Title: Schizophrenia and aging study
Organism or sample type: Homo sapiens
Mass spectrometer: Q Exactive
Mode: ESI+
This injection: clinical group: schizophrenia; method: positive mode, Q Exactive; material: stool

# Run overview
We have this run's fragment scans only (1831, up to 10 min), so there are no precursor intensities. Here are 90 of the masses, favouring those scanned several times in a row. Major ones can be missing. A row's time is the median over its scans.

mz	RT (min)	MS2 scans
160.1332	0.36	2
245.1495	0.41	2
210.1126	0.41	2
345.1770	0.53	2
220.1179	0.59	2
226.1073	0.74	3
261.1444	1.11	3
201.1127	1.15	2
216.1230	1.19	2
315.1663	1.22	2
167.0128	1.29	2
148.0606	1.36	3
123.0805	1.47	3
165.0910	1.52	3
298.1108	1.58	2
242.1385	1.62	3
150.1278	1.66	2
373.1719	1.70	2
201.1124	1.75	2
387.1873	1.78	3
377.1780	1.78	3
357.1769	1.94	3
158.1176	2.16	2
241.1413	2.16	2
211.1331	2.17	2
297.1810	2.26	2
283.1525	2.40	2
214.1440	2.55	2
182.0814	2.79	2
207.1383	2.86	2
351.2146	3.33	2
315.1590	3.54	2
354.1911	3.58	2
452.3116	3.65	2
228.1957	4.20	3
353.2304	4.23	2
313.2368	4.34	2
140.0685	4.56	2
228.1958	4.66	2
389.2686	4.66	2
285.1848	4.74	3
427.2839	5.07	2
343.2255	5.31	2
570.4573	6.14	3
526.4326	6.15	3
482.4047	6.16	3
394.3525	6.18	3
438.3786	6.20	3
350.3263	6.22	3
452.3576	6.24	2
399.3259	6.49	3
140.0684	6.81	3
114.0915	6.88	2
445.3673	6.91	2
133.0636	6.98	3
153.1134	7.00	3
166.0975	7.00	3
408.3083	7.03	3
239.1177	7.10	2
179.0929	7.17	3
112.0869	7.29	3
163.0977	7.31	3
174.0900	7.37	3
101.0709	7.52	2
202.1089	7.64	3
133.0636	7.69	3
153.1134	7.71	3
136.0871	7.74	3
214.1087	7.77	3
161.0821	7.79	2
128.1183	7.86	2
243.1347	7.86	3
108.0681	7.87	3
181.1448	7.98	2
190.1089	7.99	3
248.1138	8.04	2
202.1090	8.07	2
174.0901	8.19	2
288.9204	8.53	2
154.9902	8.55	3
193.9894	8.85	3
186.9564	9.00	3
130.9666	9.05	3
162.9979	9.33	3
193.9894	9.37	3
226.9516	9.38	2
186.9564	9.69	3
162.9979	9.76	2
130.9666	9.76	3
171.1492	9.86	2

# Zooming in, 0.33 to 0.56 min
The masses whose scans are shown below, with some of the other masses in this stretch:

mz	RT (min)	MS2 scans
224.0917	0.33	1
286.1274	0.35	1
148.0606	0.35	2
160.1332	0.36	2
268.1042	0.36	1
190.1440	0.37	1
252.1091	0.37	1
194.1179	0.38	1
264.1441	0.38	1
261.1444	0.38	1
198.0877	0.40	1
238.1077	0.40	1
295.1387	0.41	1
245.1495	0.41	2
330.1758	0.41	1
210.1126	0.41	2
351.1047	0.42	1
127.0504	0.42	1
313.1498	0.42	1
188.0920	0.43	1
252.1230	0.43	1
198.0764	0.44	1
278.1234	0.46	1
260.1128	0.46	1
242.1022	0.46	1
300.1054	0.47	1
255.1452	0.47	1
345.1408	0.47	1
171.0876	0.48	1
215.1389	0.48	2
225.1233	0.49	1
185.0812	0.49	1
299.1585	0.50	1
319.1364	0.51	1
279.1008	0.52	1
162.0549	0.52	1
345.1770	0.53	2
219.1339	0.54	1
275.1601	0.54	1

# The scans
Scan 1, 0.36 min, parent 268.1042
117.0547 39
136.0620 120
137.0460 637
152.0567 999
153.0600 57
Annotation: C10H14N5O4+; most likely C10H13N5O4 as [M+H]+. No structure assigned. Confidence 0.98. Likely class: Purine nucleosides.
Annotated peaks: 152.0567: C5H6N5O+; 137.0460: C5H5N4O+; 136.0620: C5H6N5+
Ranked candidates for C10H13N5O4 [M+H]+: 2'-Deoxyguanosine, N=c1nc(O)c2ncn(C3CC(O)C(CO)O3)c2[nH]1 (0.14); none of these (0.86)

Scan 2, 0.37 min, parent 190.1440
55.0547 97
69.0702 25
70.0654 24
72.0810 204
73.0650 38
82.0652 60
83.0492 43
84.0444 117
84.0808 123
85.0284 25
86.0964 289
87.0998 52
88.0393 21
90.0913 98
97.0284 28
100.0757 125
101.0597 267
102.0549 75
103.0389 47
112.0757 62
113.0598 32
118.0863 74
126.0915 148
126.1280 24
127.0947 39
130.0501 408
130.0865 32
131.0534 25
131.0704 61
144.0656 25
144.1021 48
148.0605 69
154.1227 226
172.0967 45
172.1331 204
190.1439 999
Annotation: C9H20NO3+; most likely C9H19NO3 as [M+H]+. No structure assigned. Confidence 0.96.
Annotated peaks: 190.1439: C9H20NO3+ (precursor); 172.1331: C9H18NO2+; 154.1227: C9H16NO+; 144.1021: C7H14NO2+; 131.0704: C6H11O3+; 130.0865: C6H12NO2+; 126.1280: C8H16N+; 126.0915: C7H12NO+; 118.0863: C5H12NO2+; 113.0598: C6H9O2+; 112.0757: C6H10NO+; 103.0389: C4H7O3+; 102.0549: C4H8NO2+; 101.0597: C5H9O2+; 100.0757: C5H10NO+; 97.0284: C5H5O2+; 90.0913: C4H12NO+; 88.0393: C3H6NO2+; 86.0964: C5H12N+; 85.0284: C4H5O2+; 84.0808: C5H10N+; 84.0444: C4H6NO+; 83.0492: C5H7O+; 82.0652: C5H8N+; 73.0650: C4H9O+; 72.0810: C4H10N+; 70.0654: C4H8N+; 69.0702: C5H9+; 55.0547: C4H7+
Ranked candidates for C9H19NO3 [M+H]+: CC(O)C(C)NCCCCC(=O)O (in silico) (0.08); 5-(4-hydroxybutylamino)pentanoic acid, O=C(O)CCCCNCCCCO (0.07); none of these (0.85)

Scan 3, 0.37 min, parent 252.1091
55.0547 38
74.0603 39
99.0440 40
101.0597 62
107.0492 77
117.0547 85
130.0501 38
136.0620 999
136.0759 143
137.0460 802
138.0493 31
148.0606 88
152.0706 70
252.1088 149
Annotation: Tentatively Deoxyadenosine, Nc1ncnc2c1ncn2C1CC(O)C(CO)O1 (C10H13N5O3, [M+H]+). Confidence 0.62. Likely class: Purine nucleosides.
Annotated peaks: 252.1088: C10H14N5O3+ (precursor); 152.0706: C8H10NO2+; 137.0460: C5H5N4O+; 136.0759: C8H10NO+; 136.0620: C5H6N5+; 117.0547: C5H9O3+; 107.0492: C7H7O+; 101.0597: C5H9O2+
Ranked candidates for C10H13N5O3 [M+H]+: Deoxyadenosine, Nc1ncnc2c1ncn2C1CC(O)C(CO)O1 (0.62); none of these (0.38)

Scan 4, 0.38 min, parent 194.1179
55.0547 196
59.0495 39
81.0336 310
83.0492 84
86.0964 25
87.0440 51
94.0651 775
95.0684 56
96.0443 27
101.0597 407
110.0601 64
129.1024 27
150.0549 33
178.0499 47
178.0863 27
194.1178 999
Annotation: Composition C11H16NO2+; not identified further. Confidence 0.93.
Annotated peaks: 194.1178: C11H16NO2+ (precursor); 150.0549: C8H8NO2+; 110.0601: C6H8NO+; 101.0597: C5H9O2+; 94.0651: C6H8N+; 87.0440: C4H7O2+; 83.0492: C5H7O+; 81.0336: C5H5O+; 59.0495: C3H7O+; 55.0547: C4H7+
Ranked candidates for C11H16NO2 [M]+: 5-(4-methylpyridin-1-ium-1-yl)pentanoic acid, Cc1cc[n+](CCCCC(=O)O)cc1 (0.07); 5-(2-methylpyridin-1-ium-1-yl)pentanoic acid, Cc1cccc[n+]1CCCCC(=O)O (0.07); none of these (0.86)

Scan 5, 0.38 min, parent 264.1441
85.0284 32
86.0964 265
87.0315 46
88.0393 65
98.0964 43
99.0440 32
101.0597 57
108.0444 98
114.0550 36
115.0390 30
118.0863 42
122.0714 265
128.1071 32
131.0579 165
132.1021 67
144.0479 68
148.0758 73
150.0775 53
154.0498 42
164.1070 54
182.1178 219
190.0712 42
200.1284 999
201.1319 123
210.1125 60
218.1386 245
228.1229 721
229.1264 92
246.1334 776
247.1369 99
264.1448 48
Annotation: C11H22NO6+; most likely C11H21NO6 as [M+H]+. No structure assigned. Confidence 0.99. Likely class: Carboxylic acids and derivatives.
Annotated peaks: 264.1448: C11H22NO6+ (precursor); 246.1334: C11H20NO5+; 228.1229: C11H18NO4+; 218.1386: C10H20NO4+; 210.1125: C11H16NO3+; 200.1284: C10H18NO3+; 190.0712: C7H12NO5+; 182.1178: C10H16NO2+; 164.1070: C10H14NO+; 148.0758: C9H10NO+; 132.1021: C6H14NO2+; 118.0863: C5H12NO2+; 108.0444: C6H6NO+; 101.0597: C5H9O2+; 98.0964: C6H12N+; 88.0393: C3H6NO2+; 86.0964: C5H12N+
Ranked candidates for C11H21NO6 [M+H]+: CC(C)CC(NCC(=O)C(O)C(O)CO)C(=O)O (0.19); CC(C)CC(NCC1(O)OCC(O)C1O)C(=O)O (in silico) (0.06); none of these (0.75)

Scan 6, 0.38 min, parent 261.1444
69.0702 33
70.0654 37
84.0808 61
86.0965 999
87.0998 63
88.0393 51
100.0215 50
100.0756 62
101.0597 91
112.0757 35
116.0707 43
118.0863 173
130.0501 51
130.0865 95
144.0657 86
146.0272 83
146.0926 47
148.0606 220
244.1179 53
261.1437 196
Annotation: C11H21N2O5+; most likely C11H20N2O5 as [M+H]+. No structure assigned. Confidence 0.93. Likely class: Carboxylic acids and derivatives.
Annotated peaks: 261.1437: C11H21N2O5+ (precursor); 244.1179: C11H18NO5+; 148.0606: C5H10NO4+; 144.0657: C6H10NO3+; 130.0865: C6H12NO2+; 130.0501: C5H8NO3+; 118.0863: C5H12NO2+; 116.0707: C5H10NO2+; 101.0597: C5H9O2+; 100.0756: C5H10NO+; 88.0393: C3H6NO2+; 86.0965: C5H12N+; 84.0808: C5H10N+
Ranked candidates for C11H20N2O5 [M+H]+: Leu-Glu, CC(C)CC(N)C(=O)NC(CCC(=O)O)C(=O)O (0.11); Isoleucylglutamate, CCC(C)C(N)C(=O)NC(CCC(=O)O)C(=O)O (0.05); none of these (0.84)

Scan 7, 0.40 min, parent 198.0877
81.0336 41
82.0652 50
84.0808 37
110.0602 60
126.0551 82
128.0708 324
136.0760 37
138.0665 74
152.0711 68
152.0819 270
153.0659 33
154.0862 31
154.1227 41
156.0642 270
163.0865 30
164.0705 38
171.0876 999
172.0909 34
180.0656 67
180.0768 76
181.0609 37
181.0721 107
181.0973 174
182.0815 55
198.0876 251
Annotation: C8H12N3O3+; most likely C8H11N3O3 as [M+H]+. No structure assigned.

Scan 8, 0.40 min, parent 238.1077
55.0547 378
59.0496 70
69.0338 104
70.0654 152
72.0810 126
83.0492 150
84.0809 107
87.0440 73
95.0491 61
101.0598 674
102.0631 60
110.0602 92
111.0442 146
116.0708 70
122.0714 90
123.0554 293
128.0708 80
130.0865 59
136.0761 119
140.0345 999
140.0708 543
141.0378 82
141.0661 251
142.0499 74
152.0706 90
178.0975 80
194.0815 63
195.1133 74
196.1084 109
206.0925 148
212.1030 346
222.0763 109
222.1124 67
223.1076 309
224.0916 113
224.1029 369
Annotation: C12H16NO4+; most likely C12H15NO4 as [M+H]+. No structure assigned. A better scan would help confirm this. Confidence 0.77.
Annotated peaks: 224.0916: C11H14NO4+; 222.0763: C11H12NO4+; 194.0815: C10H12NO3+; 152.0706: C8H10NO2+; 142.0499: C6H8NO3+; 140.0708: C7H10NO2+; 140.0345: C6H6NO3+; 136.0761: C8H10NO+; 130.0865: C6H12NO2+; 128.0708: C6H10NO2+; 116.0708: C5H10NO2+; 111.0442: C6H7O2+; 110.0602: C6H8NO+; 101.0598: C5H9O2+; 95.0491: C6H7O+; 87.0440: C4H7O2+; 84.0809: C5H10N+; 83.0492: C5H7O+; 72.0810: C4H10N+; 70.0654: C4H8N+; 69.0338: C4H5O+; 59.0496: C3H7O+; 55.0547: C4H7+

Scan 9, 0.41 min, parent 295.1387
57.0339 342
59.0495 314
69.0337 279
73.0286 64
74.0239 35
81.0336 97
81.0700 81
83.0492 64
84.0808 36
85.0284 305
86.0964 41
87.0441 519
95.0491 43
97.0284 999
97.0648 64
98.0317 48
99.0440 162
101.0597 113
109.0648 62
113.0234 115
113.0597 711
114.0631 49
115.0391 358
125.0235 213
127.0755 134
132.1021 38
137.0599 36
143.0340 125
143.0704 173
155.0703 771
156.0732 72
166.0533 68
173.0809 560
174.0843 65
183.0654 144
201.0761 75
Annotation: Composition C12H23O8+; not identified further. Confidence 0.91.
Annotated peaks: 201.0761: C9H13O5+; 183.0654: C9H11O4+; 173.0809: C8H13O4+; 155.0703: C8H11O3+; 143.0704: C7H11O3+; 143.0340: C6H7O4+; 127.0755: C7H11O2+; 125.0235: C6H5O3+; 115.0391: C5H7O3+; 113.0597: C6H9O2+; 113.0234: C5H5O3+; 109.0648: C7H9O+; 101.0597: C5H9O2+; 99.0440: C5H7O2+; 97.0648: C6H9O+; 97.0284: C5H5O2+; 95.0491: C6H7O+; 87.0441: C4H7O2+; 85.0284: C4H5O2+; 83.0492: C5H7O+; 81.0700: C6H9+; 81.0336: C5H5O+; 73.0286: C3H5O2+; 69.0337: C4H5O+; 59.0495: C3H7O+; 57.0339: C3H5O+

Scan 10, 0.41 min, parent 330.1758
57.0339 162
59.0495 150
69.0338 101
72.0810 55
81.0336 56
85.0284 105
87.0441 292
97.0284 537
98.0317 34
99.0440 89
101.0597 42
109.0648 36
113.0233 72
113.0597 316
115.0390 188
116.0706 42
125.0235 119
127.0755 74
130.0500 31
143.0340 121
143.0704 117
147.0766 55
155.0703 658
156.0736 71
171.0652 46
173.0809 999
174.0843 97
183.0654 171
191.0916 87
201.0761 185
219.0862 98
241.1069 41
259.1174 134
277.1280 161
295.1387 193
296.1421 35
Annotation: C12H28NO9+; most likely C12H24O9 as [M+NH4]+. No structure assigned. Confidence 0.94.
Annotated peaks: 295.1387: C12H23O8+; 277.1280: C12H21O7+; 259.1174: C12H19O6+; 241.1069: C12H17O5+; 219.0862: C9H15O6+; 201.0761: C9H13O5+; 183.0654: C9H11O4+; 173.0809: C8H13O4+; 171.0652: C8H11O4+; 155.0703: C8H11O3+; 143.0704: C7H11O3+; 143.0340: C6H7O4+; 127.0755: C7H11O2+; 125.0235: C6H5O3+; 115.0390: C5H7O3+; 113.0597: C6H9O2+; 113.0233: C5H5O3+; 101.0597: C5H9O2+; 99.0440: C5H7O2+; 97.0284: C5H5O2+; 87.0441: C4H7O2+; 85.0284: C4H5O2+; 81.0336: C5H5O+; 69.0338: C4H5O+; 59.0495: C3H7O+; 57.0339: C3H5O+

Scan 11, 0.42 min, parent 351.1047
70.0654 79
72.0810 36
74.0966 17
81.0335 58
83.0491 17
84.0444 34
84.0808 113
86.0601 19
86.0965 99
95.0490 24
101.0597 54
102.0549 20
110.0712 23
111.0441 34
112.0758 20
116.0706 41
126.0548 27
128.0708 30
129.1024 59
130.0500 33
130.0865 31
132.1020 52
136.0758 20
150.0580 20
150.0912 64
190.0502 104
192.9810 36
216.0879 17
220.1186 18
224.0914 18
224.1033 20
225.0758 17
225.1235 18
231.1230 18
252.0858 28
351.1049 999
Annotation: Elutes with scan 10, and together they fit one molecule, C12H24O9, as [M+NH4]+ there and [M+K]+ here. Without that clue: Low-mass fragments fit 150.0912 C9H12NO+, 136.0758 C8H10NO+, 132.1020 C6H14NO2+, 130.0865 C6H12NO2+, 130.0500 C5H8NO3+, 129.1024 C6H13N2O+, 128.0708 C6H10NO2+, 126.0548 C6H8NO2+, 116.0706 C5H10NO2+, 112.0758 C6H10NO+, 111.0441 C6H7O2+, 110.0712 C5H8N3+, 102.0549 C4H8NO2+, 101.0597 C5H9O2+, 95.0490 C6H7O+, 86.0965 C5H12N+, 86.0601 C4H8NO+, 84.0808 C5H10N+, 84.0444 C4H6NO+, 83.0491 C5H7O+, 81.0335 C5H5O+, 74.0966 C4H12N+, 72.0810 C4H10N+, 70.0654 C4H8N+. Commonly read as 136.0758 (tyrosine immonium), 110.0712 (histidine immonium), 86.0965 (leucine or isoleucine immonium), though other structures fit. Tentative formulas, best first: C13H15N6O6+ 0.13.

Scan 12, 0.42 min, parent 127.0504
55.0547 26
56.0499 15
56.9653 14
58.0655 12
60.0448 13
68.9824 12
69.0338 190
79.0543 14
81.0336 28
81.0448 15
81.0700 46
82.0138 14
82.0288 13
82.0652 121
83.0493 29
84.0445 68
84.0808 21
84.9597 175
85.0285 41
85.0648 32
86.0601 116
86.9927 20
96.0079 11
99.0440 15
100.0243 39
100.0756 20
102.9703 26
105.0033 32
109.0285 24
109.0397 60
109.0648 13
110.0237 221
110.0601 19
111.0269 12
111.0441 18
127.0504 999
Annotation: Tentatively Thymine, Cc1cnc(O)nc1O (C5H6N2O2, [M+H]+).

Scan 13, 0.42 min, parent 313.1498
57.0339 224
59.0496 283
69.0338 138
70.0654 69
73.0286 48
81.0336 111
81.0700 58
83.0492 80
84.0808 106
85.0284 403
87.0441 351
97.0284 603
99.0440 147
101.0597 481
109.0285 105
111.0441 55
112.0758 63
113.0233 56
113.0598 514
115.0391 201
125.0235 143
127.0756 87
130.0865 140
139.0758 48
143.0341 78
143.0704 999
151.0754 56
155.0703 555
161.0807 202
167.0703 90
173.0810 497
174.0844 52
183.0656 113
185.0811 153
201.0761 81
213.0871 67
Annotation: Comes out with scan 10, and together they fit one molecule, C12H24O9, as [M+NH4]+ there and [M+H]+ here. Going by this scan only: Low-mass fragments fit 161.0807 C7H13O4+, 130.0865 C6H12NO2+, 113.0598 C6H9O2+, 113.0233 C5H5O3+, 112.0758 C6H10NO+, 111.0441 C6H7O2+, 109.0285 C6H5O2+, 101.0597 C5H9O2+, 99.0440 C5H7O2+, 97.0284 C5H5O2+, 87.0441 C4H7O2+, 85.0284 C4H5O2+, 84.0808 C5H10N+, 83.0492 C5H7O+, 81.0700 C6H9+, 81.0336 C5H5O+, 70.0654 C4H8N+, 69.0338 C4H5O+, 59.0496 C3H7O+, 57.0339 C3H5O+. Tentative formulas, best first: C13H21N4O5+ 0.09.

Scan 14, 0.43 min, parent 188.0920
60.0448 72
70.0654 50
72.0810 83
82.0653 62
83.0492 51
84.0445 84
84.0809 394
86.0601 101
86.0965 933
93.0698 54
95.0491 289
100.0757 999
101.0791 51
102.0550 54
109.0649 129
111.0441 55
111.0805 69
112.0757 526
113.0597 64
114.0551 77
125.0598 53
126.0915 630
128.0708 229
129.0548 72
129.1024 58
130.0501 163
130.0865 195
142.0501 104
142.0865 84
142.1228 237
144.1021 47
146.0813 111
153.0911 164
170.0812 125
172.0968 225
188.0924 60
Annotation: C8H14NO4+; most likely C8H13NO4 as [M+H]+. No structure assigned. Confidence 0.93.
Annotated peaks: 188.0924: C8H14NO4+ (precursor); 170.0812: C8H12NO3+; 146.0813: C6H12NO3+; 144.1021: C7H14NO2+; 142.0865: C7H12NO2+; 142.0501: C6H8NO3+; 130.0865: C6H12NO2+; 130.0501: C5H8NO3+; 129.0548: C6H9O3+; 128.0708: C6H10NO2+; 126.0915: C7H12NO+; 125.0598: C7H9O2+; 114.0551: C5H8NO2+; 113.0597: C6H9O2+; 112.0757: C6H10NO+; 111.0805: C7H11O+; 111.0441: C6H7O2+; 109.0649: C7H9O+; 102.0550: C4H8NO2+; 100.0757: C5H10NO+; 95.0491: C6H7O+; 93.0698: C7H9+; 86.0965: C5H12N+; 86.0601: C4H8NO+; 84.0809: C5H10N+; 84.0445: C4H6NO+; 83.0492: C5H7O+; 82.0653: C5H8N+; 72.0810: C4H10N+; 70.0654: C4H8N+; 60.0448: C2H6NO+
Ranked candidates for C8H13NO4 [M+H]+: 6-acetamido-2-oxohexanoic acid, CC(=O)NCCCCC(=O)C(=O)O (0.05); 2-acetamido-5-oxohexanoic acid, CC(=O)CCC(NC(C)=O)C(=O)O (0.04); 2-acetamido-6-oxohexanoic acid, CC(=O)NC(CCCC=O)C(=O)O (0.03); none of these (0.88)

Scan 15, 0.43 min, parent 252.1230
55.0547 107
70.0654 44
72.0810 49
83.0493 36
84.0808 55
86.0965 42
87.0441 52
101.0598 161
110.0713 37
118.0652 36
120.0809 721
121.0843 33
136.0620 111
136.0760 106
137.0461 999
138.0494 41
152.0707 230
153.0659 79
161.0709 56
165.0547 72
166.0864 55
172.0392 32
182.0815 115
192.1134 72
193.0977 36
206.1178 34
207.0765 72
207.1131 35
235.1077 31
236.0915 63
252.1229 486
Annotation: C13H18NO4+; most likely C13H17NO4 as [M+H]+. No structure assigned. Confidence 0.88.
Annotated peaks: 252.1229: C13H18NO4+ (precursor); 236.0915: C12H14NO4+; 182.0815: C9H12NO3+; 166.0864: C9H12NO2+; 165.0547: C9H9O3+; 152.0707: C8H10NO2+; 136.0760: C8H10NO+; 120.0809: C8H10N+; 101.0598: C5H9O2+; 87.0441: C4H7O2+; 86.0965: C5H12N+; 84.0808: C5H10N+; 72.0810: C4H10N+; 70.0654: C4H8N+; 55.0547: C4H7+

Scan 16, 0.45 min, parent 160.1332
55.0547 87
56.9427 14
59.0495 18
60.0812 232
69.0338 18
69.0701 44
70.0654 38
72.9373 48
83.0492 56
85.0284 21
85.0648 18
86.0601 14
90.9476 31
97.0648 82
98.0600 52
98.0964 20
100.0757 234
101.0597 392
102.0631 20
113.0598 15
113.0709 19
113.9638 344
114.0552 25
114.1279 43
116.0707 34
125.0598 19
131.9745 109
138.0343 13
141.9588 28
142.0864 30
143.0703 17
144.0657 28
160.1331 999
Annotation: Composition C8H18NO2+; not identified further. Confidence 0.99.
Annotated peaks: 160.1331: C8H18NO2+ (precursor); 116.0707: C5H10NO2+; 114.1279: C7H16N+; 101.0597: C5H9O2+; 100.0757: C5H10NO+; 98.0964: C6H12N+; 98.0600: C5H8NO+; 97.0648: C6H9O+; 85.0648: C5H9O+; 85.0284: C4H5O2+; 83.0492: C5H7O+; 70.0654: C4H8N+; 69.0701: C5H9+; 69.0338: C4H5O+; 60.0812: C3H10N+; 59.0495: C3H7O+; 55.0547: C4H7+

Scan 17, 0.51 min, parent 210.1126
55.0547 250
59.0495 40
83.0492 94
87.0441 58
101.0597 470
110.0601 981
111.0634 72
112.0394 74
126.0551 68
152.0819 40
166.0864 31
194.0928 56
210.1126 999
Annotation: Composition C11H16NO3+; not identified further. Confidence 0.99.
Annotated peaks: 210.1126: C11H16NO3+ (precursor); 126.0551: C6H8NO2+; 112.0394: C5H6NO2+; 110.0601: C6H8NO+; 101.0597: C5H9O2+; 87.0441: C4H7O2+; 83.0492: C5H7O+; 59.0495: C3H7O+; 55.0547: C4H7+
Ranked candidates for C11H15NO3 [M+H]+: 5-(4-methyl-2-oxo-1-pyridinyl)pentanoic acid, Cc1ccn(CCCCC(=O)O)c(=O)c1 (0.06); 5-(3-methyl-2-oxo-1-pyridinyl)pentanoic acid, Cc1cccn(CCCCC(=O)O)c1=O (0.04); none of these (0.90)

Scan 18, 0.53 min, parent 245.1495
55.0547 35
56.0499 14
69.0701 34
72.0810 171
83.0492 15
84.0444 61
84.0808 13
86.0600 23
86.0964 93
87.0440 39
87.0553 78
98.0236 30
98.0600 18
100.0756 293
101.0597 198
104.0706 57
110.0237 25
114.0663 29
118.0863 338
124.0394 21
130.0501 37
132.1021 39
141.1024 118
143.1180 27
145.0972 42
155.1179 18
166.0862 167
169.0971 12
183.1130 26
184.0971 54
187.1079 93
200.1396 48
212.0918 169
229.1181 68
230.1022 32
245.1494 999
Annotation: Composition C11H21N2O4+; not identified further. Confidence 0.99. Likely class: Carboxylic acids and derivatives.
Annotated peaks: 245.1494: C11H21N2O4+ (precursor); 229.1181: C10H17N2O4+; 187.1079: C8H15N2O3+; 184.0971: C9H14NO3+; 183.1130: C9H15N2O2+; 166.0862: C9H12NO2+; 155.1179: C8H15N2O+; 145.0972: C6H13N2O2+; 143.1180: C7H15N2O+; 141.1024: C7H13N2O+; 132.1021: C6H14NO2+; 130.0501: C5H8NO3+; 124.0394: C6H6NO2+; 118.0863: C5H12NO2+; 110.0237: C5H4NO2+; 104.0706: C4H10NO2+; 101.0597: C5H9O2+; 100.0756: C5H10NO+; 98.0600: C5H8NO+; 98.0236: C4H4NO2+; 87.0553: C3H7N2O+; 87.0440: C4H7O2+; 86.0964: C5H12N+; 86.0600: C4H8NO+; 84.0444: C4H6NO+; 83.0492: C5H7O+; 72.0810: C4H10N+; 69.0701: C5H9+; 56.0499: C3H6N+; 55.0547: C4H7+

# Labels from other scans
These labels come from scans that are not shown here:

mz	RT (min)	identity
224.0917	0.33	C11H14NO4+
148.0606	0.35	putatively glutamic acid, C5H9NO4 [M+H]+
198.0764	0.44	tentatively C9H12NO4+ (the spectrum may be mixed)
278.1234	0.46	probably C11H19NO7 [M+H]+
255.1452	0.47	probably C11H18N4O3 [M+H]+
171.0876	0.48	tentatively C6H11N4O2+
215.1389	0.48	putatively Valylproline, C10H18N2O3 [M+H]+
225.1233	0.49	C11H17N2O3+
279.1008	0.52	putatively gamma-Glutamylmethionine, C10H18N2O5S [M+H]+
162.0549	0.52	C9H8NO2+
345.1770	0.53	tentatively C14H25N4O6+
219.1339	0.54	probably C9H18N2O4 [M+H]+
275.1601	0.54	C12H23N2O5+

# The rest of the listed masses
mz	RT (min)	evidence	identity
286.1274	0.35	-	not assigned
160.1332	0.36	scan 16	C8H18NO2+
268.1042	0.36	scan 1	probably C10H13N5O4 [M+H]+
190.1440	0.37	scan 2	probably C9H19NO3 [M+H]+
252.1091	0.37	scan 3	tentatively Deoxyadenosine, C10H13N5O3 [M+H]+
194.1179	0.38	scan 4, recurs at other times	C11H16NO2+ (perhaps background, or a peak's tail)
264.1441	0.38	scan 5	probably C11H21NO6 [M+H]+
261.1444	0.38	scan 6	probably C11H20N2O5 [M+H]+
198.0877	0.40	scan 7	probably C8H11N3O3 [M+H]+
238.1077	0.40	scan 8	probably C12H15NO4 [M+H]+
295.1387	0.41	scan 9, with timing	probably [M+H-H2O]+ of the molecule that gives 330.1758 (C12H24O9)
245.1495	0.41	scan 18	C11H21N2O4+
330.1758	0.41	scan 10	probably C12H24O9 [M+NH4]+
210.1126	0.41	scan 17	C11H16NO3+
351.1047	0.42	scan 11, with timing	probably [M+K]+ of the molecule that gives 330.1758 (C12H24O9)
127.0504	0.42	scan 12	tentatively Thymine, C5H6N2O2 [M+H]+
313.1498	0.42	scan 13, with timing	probably [M+H]+ of the molecule that gives 330.1758 (C12H24O9)
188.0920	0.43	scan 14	probably C8H13NO4 [M+H]+
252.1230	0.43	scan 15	probably C13H17NO4 [M+H]+
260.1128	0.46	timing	probably [M+H-H2O]+ of the molecule that gives 278.1234 (C11H19NO7)
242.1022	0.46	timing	probably [M+H-2H2O]+ of the molecule that gives 278.1234 (C11H19NO7)
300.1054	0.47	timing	probably [M+Na]+ of the molecule that gives 278.1234 (C11H19NO7)
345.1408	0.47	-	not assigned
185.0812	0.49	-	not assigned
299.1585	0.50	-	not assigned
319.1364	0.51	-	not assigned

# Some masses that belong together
- At 0.41 min, 4 masses probably come from one molecule, C12H24O9: 330.1758 [M+NH4]+, 313.1498 [M+H]+, 351.1047 [M+K]+ and 295.1387 [M+H-H2O]+.
- At 0.46 min, 4 masses probably come from one molecule, C11H19NO7: 278.1234 [M+H]+, 300.1054 [M+Na]+, 260.1128 [M+H-H2O]+ and 242.1022 [M+H-2H2O]+.